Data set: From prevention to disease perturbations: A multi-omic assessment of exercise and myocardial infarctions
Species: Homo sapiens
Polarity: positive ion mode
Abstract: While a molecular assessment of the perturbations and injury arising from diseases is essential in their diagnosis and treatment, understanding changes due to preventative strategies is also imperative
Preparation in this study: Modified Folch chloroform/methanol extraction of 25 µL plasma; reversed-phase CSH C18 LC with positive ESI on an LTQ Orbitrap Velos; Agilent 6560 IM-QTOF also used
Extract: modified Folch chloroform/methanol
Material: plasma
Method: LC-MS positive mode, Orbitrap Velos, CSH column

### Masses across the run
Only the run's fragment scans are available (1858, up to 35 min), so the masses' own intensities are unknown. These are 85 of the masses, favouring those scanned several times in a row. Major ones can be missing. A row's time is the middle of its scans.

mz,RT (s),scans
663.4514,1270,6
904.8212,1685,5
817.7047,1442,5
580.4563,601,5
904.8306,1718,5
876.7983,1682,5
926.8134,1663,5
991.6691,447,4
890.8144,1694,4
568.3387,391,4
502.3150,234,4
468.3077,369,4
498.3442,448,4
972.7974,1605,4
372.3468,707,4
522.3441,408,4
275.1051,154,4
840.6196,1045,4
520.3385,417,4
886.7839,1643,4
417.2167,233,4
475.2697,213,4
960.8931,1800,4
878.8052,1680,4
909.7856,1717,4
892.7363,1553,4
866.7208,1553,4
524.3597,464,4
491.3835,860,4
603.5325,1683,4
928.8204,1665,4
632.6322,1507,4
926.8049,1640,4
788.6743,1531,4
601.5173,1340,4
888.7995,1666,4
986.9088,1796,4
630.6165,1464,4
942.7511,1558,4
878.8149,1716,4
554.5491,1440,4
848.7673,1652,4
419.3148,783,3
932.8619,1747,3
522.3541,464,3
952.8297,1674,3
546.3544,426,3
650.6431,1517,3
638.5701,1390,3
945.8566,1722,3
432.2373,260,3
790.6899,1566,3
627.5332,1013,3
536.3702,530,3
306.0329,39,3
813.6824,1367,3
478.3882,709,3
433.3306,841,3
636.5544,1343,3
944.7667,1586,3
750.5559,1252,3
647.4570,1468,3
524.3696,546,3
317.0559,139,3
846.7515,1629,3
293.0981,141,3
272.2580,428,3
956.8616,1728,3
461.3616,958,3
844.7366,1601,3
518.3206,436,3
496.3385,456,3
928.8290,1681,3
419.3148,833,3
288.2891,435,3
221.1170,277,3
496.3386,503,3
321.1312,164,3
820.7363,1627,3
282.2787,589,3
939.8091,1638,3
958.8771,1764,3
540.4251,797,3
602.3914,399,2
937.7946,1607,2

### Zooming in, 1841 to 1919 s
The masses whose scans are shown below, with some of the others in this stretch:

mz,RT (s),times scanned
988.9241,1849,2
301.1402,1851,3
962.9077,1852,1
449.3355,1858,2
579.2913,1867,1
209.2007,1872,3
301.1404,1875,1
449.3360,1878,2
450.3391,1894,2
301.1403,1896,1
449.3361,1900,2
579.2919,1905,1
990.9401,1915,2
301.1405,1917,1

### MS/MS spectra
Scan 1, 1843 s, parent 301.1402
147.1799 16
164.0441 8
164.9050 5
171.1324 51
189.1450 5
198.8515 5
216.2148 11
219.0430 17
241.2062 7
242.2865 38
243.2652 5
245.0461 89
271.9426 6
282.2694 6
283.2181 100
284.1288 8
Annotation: Composition C16H22NaO4+; not identified further. This scan alone may not settle the call.

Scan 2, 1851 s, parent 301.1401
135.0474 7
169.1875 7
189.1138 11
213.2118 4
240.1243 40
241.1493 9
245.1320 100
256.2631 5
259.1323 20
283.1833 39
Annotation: Composition C16H22NaO4+; not identified further. This scan alone may not settle the call.

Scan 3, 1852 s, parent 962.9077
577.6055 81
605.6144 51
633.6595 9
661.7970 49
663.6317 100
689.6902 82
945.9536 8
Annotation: Composition C61H120NO6+; not identified further.

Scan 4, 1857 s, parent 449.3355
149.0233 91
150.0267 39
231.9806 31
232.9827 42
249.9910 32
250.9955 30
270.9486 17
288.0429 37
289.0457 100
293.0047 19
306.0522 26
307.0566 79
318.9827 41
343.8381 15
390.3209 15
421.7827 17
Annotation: Ion formula probably C26H45N2O4+. This scan alone may not settle the call.

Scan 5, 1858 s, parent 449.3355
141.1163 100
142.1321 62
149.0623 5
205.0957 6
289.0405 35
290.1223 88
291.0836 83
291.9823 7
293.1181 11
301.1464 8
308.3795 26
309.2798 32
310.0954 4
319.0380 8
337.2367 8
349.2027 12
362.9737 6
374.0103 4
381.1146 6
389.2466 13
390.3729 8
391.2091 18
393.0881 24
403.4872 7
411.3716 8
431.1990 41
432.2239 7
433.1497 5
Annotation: Ion formula probably C26H45N2O4+. This scan alone may not settle the call. Much of the strong signal is not assigned to this ion.

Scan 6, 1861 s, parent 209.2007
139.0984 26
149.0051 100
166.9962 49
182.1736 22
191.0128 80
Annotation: Reads as siloxane background ion. This scan alone may not settle the call. Confidence 0.93.

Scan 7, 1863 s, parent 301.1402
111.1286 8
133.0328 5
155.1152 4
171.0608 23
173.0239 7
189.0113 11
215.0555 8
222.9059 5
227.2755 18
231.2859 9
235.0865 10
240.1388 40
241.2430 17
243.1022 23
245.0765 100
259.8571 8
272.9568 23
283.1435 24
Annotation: Ion formula probably C16H22NaO4+.

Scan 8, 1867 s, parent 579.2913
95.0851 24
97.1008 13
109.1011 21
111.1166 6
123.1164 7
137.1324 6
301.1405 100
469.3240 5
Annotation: Ion formula probably C32H44NaO8+. Confidence 0.59.
Annotated peaks: 95.0851 = C7H11+ | 97.1008 = C7H13+ | 109.1011 = C8H13+ | 111.1166 = C8H15+ | 123.1164 = C9H15+ | 137.1324 = C10H17+ | 301.1405 = C16H22NaO4+

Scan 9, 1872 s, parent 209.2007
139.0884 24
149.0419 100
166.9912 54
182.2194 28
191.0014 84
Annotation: Reads as siloxane background ion. This scan alone may not settle the call. Confidence 0.93.

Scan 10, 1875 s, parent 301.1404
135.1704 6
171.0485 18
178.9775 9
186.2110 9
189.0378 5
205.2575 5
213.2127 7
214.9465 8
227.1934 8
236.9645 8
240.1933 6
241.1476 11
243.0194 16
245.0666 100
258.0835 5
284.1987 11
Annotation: Ion formula probably C16H22NaO4+. This scan alone may not settle the call.

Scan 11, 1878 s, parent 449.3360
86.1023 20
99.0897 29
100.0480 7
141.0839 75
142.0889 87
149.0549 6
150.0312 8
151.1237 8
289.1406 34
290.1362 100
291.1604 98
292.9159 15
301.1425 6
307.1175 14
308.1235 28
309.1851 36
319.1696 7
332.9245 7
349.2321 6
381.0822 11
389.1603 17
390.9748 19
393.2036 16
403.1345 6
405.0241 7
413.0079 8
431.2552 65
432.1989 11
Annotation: Ion formula probably C26H45N2O4+. This scan alone may not settle the call. Much of the strong signal is not assigned to this ion.

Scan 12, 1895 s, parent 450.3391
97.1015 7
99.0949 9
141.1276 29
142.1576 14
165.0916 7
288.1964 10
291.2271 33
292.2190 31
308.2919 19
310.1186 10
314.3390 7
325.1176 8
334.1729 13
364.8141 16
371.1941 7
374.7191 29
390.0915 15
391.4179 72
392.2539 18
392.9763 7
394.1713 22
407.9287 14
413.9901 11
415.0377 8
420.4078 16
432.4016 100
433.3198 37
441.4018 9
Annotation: Fragments with one fitting formula: 165.0916 C10H13O2+, 141.1276 C9H17O+, 97.1015 C7H13+. No confident formula. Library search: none.

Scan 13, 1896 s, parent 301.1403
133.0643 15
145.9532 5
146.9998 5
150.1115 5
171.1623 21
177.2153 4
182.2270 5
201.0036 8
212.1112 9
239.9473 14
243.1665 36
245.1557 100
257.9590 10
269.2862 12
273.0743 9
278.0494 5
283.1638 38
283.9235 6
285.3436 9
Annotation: Ion formula probably C16H22NaO4+. This scan alone may not settle the call.

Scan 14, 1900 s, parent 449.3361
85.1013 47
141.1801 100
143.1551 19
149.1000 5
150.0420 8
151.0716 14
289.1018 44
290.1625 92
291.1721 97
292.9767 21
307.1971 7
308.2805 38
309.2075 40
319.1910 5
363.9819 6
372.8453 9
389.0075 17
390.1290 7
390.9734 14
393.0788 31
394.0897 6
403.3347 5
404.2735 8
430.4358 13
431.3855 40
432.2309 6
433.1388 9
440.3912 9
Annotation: Ion formula probably C26H45N2O4+.

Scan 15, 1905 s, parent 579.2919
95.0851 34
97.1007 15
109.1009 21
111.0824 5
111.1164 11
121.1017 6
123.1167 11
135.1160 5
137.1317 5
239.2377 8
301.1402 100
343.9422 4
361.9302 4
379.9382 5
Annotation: Ion formula probably C32H44NaO8+. Confidence 0.59.
Annotated peaks: 95.0851 = C7H11+ | 97.1007 = C7H13+ | 109.1009 = C8H13+ | 111.1164 = C8H15+ | 121.1017 = C9H13+ | 123.1167 = C9H15+ | 135.1160 = C10H15+ | 137.1317 = C10H17+ | 239.2377 = C16H31O+ | 301.1402 = C16H22NaO4+

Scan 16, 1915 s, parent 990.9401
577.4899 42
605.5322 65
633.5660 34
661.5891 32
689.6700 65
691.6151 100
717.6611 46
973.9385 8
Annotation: Ion formula probably C63H124NO6+.

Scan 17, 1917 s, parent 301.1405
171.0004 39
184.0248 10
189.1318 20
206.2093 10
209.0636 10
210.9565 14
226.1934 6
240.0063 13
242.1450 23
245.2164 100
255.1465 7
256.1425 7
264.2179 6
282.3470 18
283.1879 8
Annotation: Ion formula probably C16H22NaO4+. This scan alone may not settle the call.

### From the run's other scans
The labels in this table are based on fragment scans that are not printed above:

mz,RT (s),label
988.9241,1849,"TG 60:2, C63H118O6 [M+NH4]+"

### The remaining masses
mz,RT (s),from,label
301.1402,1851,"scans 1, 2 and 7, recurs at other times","probably C16H22NaO4+ (perhaps background, or a peak's tail)"
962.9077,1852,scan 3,probably C61H120NO6+
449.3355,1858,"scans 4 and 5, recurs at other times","tentatively C26H45N2O4+ (perhaps background, or a peak's tail)"
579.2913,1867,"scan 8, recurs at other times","tentatively C32H44NaO8+ (perhaps background, or a peak's tail)"
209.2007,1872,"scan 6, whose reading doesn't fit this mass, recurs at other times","unassigned (perhaps background, or a peak's tail)"
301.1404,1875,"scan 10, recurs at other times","tentatively C16H22NaO4+ (perhaps background, or a peak's tail)"
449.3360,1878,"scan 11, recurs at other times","tentatively C26H45N2O4+ (the spectrum may be mixed) (perhaps background, or a peak's tail)"
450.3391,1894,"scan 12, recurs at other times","unassigned (perhaps background, or a peak's tail)"
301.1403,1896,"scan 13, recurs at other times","tentatively C16H22NaO4+ (perhaps background, or a peak's tail)"
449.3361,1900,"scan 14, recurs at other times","tentatively C26H45N2O4+ (perhaps background, or a peak's tail)"
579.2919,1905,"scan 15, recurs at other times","tentatively C32H44NaO8+ (perhaps background, or a peak's tail)"
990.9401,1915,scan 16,tentatively C63H124NO6+
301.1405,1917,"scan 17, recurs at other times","tentatively C16H22NaO4+ (perhaps background, or a peak's tail)"